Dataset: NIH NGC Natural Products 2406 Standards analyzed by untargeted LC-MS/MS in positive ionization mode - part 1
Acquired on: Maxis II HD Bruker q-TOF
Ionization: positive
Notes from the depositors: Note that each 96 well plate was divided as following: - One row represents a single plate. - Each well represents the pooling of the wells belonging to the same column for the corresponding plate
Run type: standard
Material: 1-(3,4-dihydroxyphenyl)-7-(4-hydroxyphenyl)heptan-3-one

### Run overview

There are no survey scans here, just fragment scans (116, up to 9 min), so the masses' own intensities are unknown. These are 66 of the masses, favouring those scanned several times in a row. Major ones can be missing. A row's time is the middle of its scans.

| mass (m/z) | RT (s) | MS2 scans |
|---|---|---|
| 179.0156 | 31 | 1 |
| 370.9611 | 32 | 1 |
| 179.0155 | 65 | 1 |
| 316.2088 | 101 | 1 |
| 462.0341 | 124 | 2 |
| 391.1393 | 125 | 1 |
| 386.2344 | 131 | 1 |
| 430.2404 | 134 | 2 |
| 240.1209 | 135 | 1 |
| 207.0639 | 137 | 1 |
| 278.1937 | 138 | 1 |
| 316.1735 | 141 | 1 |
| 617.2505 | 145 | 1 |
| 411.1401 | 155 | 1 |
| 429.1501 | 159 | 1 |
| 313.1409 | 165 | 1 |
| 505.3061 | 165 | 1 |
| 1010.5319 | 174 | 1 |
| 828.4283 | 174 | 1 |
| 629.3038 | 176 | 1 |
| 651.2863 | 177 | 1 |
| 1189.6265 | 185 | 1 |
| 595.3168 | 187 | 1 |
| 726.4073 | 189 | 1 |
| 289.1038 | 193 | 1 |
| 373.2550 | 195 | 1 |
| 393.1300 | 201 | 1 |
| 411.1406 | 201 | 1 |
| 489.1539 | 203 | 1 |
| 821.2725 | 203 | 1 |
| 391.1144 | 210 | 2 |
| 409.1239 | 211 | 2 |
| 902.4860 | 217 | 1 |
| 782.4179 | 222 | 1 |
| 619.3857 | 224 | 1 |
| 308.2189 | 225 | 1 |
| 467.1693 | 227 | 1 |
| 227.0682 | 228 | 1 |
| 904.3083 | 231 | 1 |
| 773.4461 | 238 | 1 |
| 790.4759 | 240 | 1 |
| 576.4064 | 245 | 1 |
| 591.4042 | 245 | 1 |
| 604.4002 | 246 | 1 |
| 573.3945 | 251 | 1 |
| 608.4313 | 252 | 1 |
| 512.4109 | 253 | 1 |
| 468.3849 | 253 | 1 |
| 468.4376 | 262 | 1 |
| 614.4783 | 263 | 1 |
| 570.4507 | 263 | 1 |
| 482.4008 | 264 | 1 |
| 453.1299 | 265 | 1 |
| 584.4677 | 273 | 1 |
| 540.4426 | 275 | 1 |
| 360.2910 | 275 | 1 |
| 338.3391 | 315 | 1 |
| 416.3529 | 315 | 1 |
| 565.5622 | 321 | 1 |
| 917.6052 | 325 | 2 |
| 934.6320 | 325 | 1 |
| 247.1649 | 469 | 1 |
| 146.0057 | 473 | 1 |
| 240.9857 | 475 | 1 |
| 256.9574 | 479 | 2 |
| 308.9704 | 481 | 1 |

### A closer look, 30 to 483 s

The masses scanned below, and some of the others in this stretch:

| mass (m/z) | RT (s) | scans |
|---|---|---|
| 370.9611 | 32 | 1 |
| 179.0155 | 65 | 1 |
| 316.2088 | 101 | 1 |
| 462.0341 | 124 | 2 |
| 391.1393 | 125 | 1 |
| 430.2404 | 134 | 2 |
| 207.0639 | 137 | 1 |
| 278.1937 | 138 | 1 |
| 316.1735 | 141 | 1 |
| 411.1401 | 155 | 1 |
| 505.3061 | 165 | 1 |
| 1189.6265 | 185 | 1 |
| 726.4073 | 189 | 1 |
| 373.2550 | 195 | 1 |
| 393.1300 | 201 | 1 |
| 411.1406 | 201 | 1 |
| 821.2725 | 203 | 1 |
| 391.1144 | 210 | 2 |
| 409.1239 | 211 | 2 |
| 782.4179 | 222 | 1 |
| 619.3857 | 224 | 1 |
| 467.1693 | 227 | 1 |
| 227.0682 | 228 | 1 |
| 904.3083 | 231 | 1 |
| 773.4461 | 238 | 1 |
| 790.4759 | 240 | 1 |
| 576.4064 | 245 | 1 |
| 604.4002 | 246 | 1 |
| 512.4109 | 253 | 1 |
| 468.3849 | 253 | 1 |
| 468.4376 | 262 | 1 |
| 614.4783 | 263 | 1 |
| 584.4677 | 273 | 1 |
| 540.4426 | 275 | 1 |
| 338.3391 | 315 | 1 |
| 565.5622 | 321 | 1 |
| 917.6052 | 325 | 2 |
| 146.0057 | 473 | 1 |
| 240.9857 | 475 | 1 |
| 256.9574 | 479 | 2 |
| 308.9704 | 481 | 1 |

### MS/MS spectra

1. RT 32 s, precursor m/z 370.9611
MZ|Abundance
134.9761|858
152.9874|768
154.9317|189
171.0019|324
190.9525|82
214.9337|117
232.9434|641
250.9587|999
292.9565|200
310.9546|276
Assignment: Reads as inorganic or metal-containing ion. Estimated probability 0.80.

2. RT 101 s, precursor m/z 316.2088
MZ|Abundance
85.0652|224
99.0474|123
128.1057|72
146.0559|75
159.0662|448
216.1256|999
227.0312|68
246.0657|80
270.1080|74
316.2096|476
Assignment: [M+H]+ of C16H29NO5; best candidate, uncertain: COC(=O)CCC(=O)OCCN1C(C)(C)CC(O)CC1(C)C. Estimated probability 0.57.
Candidates for C16H29NO5 [M+H]+, with the chance of each: COC(=O)CCC(=O)OCCN1C(C)(C)CC(O)CC1(C)C (0.57) | none of these (0.43)
Peak formulas, by exact mass: 316.2096 C16H30NO5+ (precursor) | 216.1256 C10H18NO4+ | 159.0662 C7H11O4+ | 128.1057 C7H14NO+ | 85.0652 C5H9O+

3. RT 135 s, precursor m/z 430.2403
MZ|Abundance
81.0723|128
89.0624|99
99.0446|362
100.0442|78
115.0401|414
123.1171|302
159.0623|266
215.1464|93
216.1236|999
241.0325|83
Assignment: Likely COC(=O)CCC(=O)OCCN1C(C)(C)CC(OC(=O)CCC(=O)OC)CC1(C)C (C21H35NO8, [M+H]+). Estimated probability 0.74.
Candidates for C21H35NO8 [M+H]+, with the chance of each: COC(=O)CCC(=O)OCCN1C(C)(C)CC(OC(=O)CCC(=O)OC)CC1(C)C (0.74) | none of these (0.26)
Peak formulas, by exact mass: 216.1236 C10H18NO4+ | 123.1171 C9H15+ | 115.0401 C5H7O3+ (piece *C(=O)CCC(=O)OC) | 99.0446 C5H7O2+

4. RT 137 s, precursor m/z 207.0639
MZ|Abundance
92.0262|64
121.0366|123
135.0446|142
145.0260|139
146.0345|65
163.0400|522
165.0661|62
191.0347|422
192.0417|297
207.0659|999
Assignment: Ion formula probably C11H11O4+. Estimated probability 0.84.
Peak formulas, by exact mass: 207.0659 C11H11O4+ (precursor) | 191.0347 C10H7O4+ | 163.0400 C9H7O3+ | 135.0446 C8H7O2+

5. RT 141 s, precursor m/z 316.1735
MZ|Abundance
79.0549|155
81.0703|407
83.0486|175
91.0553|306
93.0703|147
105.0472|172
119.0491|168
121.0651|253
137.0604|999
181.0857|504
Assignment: [M+NH4]+ of C15H22O6; best candidate, uncertain: CC=C(C)C(=O)OC1CCC(=O)OC1C=CC(O)C(C)O. Estimated probability 0.56. Class: Lactones.
Candidates for C15H22O6 [M+NH4]+, with the chance of each: CC=C(C)C(=O)OC1CCC(=O)OC1C=CC(O)C(C)O (0.56) | none of these (0.44)
Peak formulas, by exact mass: 181.0857 C10H13O3+ | 137.0604 C8H9O2+ | 121.0651 C8H9O+ | 119.0491 C8H7O+ | 93.0703 C7H9+ | 91.0553 C7H7+ | 83.0486 C5H7O+ | 81.0703 C6H9+ | 79.0549 C6H7+

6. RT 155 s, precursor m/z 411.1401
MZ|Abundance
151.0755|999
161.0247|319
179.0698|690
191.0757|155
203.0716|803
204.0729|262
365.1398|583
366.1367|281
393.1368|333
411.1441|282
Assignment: Ion formula probably C23H23O7+. Estimated probability 0.66.
Candidates for C23H22O7 [M+H]+, with the chance of each: Tephrosin, COc1cc2c(cc1OC)C1(O)C(=O)c3ccc4c(c3OC1CO2)C=CC(C)(C)O4 (0.28) | Sarcolobine, COc1cc2c(cc1OC)C1(O)C(=O)c3ccc4c(c3OC1CO2)C1C(O4)C1(C)C (0.04) | [IIN-based: Match], C=C(C)C1Cc2c(ccc3c2OC2COc4cc(OC)c(OC)cc4C2(O)C3=O)O1 (0.03) | COc1cc2c(cc1OC)C1(O)C(=O)c3ccc4oc(C(C)C)cc4c3OC1CO2 (0.03) | none of these (0.62)
Peak formulas, by exact mass: 411.1441 C23H23O7+ (precursor) | 393.1368 C23H21O6+ | 365.1398 C22H21O5+ | 203.0716 C12H11O3+ | 179.0698 C10H11O3+ | 161.0247 C9H5O3+ | 151.0755 C9H11O2+

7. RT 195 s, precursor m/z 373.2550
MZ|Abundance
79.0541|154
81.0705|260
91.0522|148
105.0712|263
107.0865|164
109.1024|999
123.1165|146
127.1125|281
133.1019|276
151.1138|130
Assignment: Ion formula probably C20H37O6+. This scan alone may not settle the call. Estimated probability 0.81.
Candidates, with the chance of each: verbalactone, CCCCCC1CC(O)CC(=O)OC(CCCCC)CC(O)CC(=O)O1 as [M+H]+ (0.07) | 4-Hydroxy-10-methyl-2-oxecanone, CC1CCCCCC(O)CC(=O)O1 as [2M+H]+ (0.03) | 4-hydroxy-6-(3-methylbutyl)oxan-2-one, CC(C)CCC1CC(O)CC(=O)O1 as [2M+H]+ (0.03) | none of these (0.87)
Peak formulas, by exact mass: 133.1019 C10H13+ | 127.1125 C8H15O+ | 123.1165 C9H15+ | 109.1024 C8H13+ | 107.0865 C8H11+ | 105.0712 C8H9+ | 81.0705 C6H9+ | 79.0541 C6H7+

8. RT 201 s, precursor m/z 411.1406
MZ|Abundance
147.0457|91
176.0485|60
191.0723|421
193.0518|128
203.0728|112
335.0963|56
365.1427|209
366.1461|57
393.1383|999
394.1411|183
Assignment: The ion is C21H24NaO7+. Some main peaks are unassigned, so the spectrum may be mixed.

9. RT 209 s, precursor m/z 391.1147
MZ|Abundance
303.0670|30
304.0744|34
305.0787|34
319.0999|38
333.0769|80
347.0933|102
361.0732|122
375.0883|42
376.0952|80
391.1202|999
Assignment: [M+H]+ of C23H18O6; best candidate, uncertain: COc1cc2c(cc1OC)-c1c(oc3c4c(ccc3c1=O)OC(C)(C)C=C4)C2=O. Estimated probability 0.65. Class: Isoflavonoids.
Candidates, with the chance of each: COc1cc2c(cc1OC)-c1c(oc3c4c(ccc3c1=O)OC(C)(C)C=C4)C2=O as [M+H]+ (0.65) | C=C(C)C1Cc2c(ccc3c2OC2C(O)Oc4cc(OC)c(OC)cc4C2(O)C3=O)O1 as [M+H-2H2O]+ (0.10) | none of these (0.25)
Peak formulas, by exact mass: 391.1202 C23H19O6+ (precursor) | 375.0883 C22H15O6+ | 361.0732 C21H13O6+ | 347.0933 C21H15O5+ | 333.0769 C20H13O5+ | 319.0999 C20H15O4+ | 305.0787 C19H13O4+ | 303.0670 C19H11O4+

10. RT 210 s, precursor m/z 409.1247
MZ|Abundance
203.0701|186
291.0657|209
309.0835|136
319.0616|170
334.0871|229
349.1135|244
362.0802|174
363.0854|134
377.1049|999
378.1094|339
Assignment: Ion formula probably C23H21O7+. Estimated probability 0.52.
Candidates, with the chance of each: 6a,12a-Didehydroamorphigenin, C=C(CO)C1Cc2c(ccc3c(=O)c4c(oc23)COc2cc(OC)c(OC)cc2-4)O1 as [M+H]+ (0.21) | C=C(C)C1Cc2c(ccc3c(=O)c4c(oc23)C(O)Oc2cc(OC)c(OC)cc2-4)O1 as [M+H]+ (0.05) | C=C(C)C1Cc2c(ccc3c2OC2COC4(OC)C=C(OC)C(=O)C=C4C2(O)C3=O)O1 as [M+H-H2O]+ (0.03) | none of these (0.71)
Peak formulas, by exact mass: 377.1049 C22H17O6+ | 363.0854 C21H15O6+ | 319.0616 C19H11O5+ | 291.0657 C18H11O4+ | 203.0701 C12H11O3+

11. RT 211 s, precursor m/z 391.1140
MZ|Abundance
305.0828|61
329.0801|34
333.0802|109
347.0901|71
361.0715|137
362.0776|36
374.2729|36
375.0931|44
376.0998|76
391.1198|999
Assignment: [M+H]+ of C23H18O6; best candidate, uncertain: COc1cc2c(cc1OC)-c1c(oc3c4c(ccc3c1=O)OC(C)(C)C=C4)C2=O. Estimated probability 0.62. Class: Isoflavonoids.
Candidates, with the chance of each: COc1cc2c(cc1OC)-c1c(oc3c4c(ccc3c1=O)OC(C)(C)C=C4)C2=O as [M+H]+ (0.62) | C=C(C)C1Cc2c(ccc3c2OC2C(O)Oc4cc(OC)c(OC)cc4C2(O)C3=O)O1 as [M+H-2H2O]+ (0.10) | none of these (0.28)
Peak formulas, by exact mass: 391.1198 C23H19O6+ (precursor) | 361.0715 C21H13O6+ | 347.0901 C21H15O5+ | 329.0801 C21H13O4+ | 305.0828 C19H13O4+

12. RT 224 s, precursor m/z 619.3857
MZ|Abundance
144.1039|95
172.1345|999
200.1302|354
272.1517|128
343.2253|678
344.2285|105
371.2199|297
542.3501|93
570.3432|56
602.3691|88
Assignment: Ion formula probably C35H55O9+. This scan alone may not settle the call. Some main peaks are unassigned, so the spectrum may be mixed.

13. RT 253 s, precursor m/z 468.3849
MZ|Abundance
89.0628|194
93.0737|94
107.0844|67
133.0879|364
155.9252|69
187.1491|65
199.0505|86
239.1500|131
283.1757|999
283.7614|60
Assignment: Ion formula probably C24H54NO7+. This scan alone may not settle the call. Estimated probability 0.63.
Peak formulas, by exact mass: 283.1757 C12H27O7+ | 239.1500 C10H23O6+ | 187.1491 C14H19+ | 107.0844 C8H11+

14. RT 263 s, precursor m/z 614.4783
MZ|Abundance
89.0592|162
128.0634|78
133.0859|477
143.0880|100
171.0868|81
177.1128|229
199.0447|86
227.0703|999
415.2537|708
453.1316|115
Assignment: Ion formula probably C38H64NO5+. Estimated probability 0.52.
Peak formulas, by exact mass: 227.0703 C14H11O3+

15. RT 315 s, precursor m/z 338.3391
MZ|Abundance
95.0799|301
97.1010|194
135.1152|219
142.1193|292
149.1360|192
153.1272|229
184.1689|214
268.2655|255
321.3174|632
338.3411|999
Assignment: Probably FA 22:1 amide, C22H43NO, as [M+H]+. Estimated probability 0.89.
Peak formulas, by exact mass: 338.3411 C22H44NO+ (precursor) | 321.3174 C22H41O+ | 268.2655 C17H34NO+ | 184.1689 C11H22NO+ | 153.1272 C10H17O+ | 135.1152 C10H15+ | 97.1010 C7H13+

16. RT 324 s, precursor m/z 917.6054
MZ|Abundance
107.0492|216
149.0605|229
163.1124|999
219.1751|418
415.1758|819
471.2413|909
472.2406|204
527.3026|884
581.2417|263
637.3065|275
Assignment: Likely CC(C)(C)c1cc(CCC(=O)OCC(CO)(COC(=O)CCc2cc(C(C)(C)C)c(O)c(C(C)(C)C)c2)COC(=O)CCc2cc(C(C)(C)C)c(O)c(C(C)(C)C)c2)cc(C(C)(C)C)c1O (C56H84O10, [M+H]+). Estimated probability 0.72.
Candidates for C56H84O10 [M+H]+, with the chance of each: CC(C)(C)c1cc(CCC(=O)OCC(CO)(COC(=O)CCc2cc(C(C)(C)C)c(O)c(C(C)(C)C)c2)COC(=O)CCc2cc(C(C)(C)C)c(O)c(C(C)(C)C)c2)cc(C(C)(C)C)c1O (0.72) | none of these (0.28)
Peak formulas, by exact mass: 637.3065 C36H45O10+ | 581.2417 C32H37O10+ | 527.3026 C31H43O7+ | 471.2413 C27H35O7+ | 415.1758 C23H27O7+ | 219.1751 C15H23O+ (piece *Cc1cc(C(C)(C)C)c(O)c(C(C)(C)C)c1) | 163.1124 C11H15O+ | 149.0605 C9H9O2+ | 107.0492 C7H7O+ hydroxybenzyl

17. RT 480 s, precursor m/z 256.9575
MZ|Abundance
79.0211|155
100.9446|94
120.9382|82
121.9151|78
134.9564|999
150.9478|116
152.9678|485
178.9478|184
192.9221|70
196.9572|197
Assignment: Reads as inorganic or metal-containing ion. Estimated probability 0.80.

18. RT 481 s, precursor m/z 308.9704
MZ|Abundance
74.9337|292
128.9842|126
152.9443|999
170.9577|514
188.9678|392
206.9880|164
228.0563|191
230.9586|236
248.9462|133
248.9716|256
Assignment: Reads as inorganic or metal-containing ion. Estimated probability 0.80.

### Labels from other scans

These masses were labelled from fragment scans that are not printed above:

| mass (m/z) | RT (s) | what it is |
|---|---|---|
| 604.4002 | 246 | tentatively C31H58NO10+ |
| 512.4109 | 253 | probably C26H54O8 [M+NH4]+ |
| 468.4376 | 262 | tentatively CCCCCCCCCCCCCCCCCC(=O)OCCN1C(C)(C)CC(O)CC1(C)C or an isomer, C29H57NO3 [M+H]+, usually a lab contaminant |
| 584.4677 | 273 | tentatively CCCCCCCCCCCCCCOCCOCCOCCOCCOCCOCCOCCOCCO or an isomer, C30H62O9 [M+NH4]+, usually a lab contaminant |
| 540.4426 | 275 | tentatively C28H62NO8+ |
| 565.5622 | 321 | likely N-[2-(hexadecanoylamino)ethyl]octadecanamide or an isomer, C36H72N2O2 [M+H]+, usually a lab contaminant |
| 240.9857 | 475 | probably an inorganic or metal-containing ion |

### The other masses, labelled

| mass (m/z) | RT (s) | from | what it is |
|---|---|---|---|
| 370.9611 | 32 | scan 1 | probably an inorganic or metal-containing ion |
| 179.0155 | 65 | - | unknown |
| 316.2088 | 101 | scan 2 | tentatively COC(=O)CCC(=O)OCCN1C(C)(C)CC(O)CC1(C)C, C16H29NO5 [M+H]+, usually a lab contaminant |
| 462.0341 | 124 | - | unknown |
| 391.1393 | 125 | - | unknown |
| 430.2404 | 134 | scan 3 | likely COC(=O)CCC(=O)OCCN1C(C)(C)CC(OC(=O)CCC(=O)OC)CC1(C)C, C21H35NO8 [M+H]+, usually a lab contaminant |
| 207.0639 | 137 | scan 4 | tentatively C11H11O4+ |
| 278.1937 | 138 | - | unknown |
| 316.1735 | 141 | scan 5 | tentatively CC=C(C)C(=O)OC1CCC(=O)OC1C=CC(O)C(C)O, C15H22O6 [M+NH4]+ |
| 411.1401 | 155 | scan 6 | tentatively C23H23O7+ |
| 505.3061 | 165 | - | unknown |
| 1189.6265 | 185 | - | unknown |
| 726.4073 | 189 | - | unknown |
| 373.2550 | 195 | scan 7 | tentatively C20H37O6+ |
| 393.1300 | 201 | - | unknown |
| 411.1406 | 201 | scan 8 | probably C21H24NaO7+ (the spectrum may be mixed) |
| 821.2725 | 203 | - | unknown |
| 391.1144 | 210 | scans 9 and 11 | tentatively COc1cc2c(cc1OC)-c1c(oc3c4c(ccc3c1=O)OC(C)(C)C=C4)C2=O, C23H18O6 [M+H]+ |
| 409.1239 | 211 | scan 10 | tentatively C23H21O7+ |
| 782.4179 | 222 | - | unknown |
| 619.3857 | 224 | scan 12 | tentatively C35H55O9+ (the spectrum may be mixed) |
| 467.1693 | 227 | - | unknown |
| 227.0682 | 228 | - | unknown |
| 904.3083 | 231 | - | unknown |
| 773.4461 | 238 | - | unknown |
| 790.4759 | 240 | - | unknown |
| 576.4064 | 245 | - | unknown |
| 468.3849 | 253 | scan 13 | tentatively C24H54NO7+ |
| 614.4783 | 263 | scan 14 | tentatively C38H64NO5+ |
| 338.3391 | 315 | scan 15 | likely FA 22:1 amide, C22H43NO [M+H]+, usually a lab contaminant |
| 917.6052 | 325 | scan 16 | likely CC(C)(C)c1cc(CCC(=O)OCC(CO)(COC(=O)CCc2cc(C(C)(C)C)c(O)c(C(C)(C)C)c2)COC(=O)CCc2cc(C(C)(C)C)c(O)c(C(C)(C)C)c2)cc(C(C)(C)C)c1O, C56H84O10 [M+H]+, usually a lab contaminant |
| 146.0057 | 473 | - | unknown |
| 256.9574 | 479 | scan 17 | probably an inorganic or metal-containing ion |
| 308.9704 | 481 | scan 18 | probably an inorganic or metal-containing ion |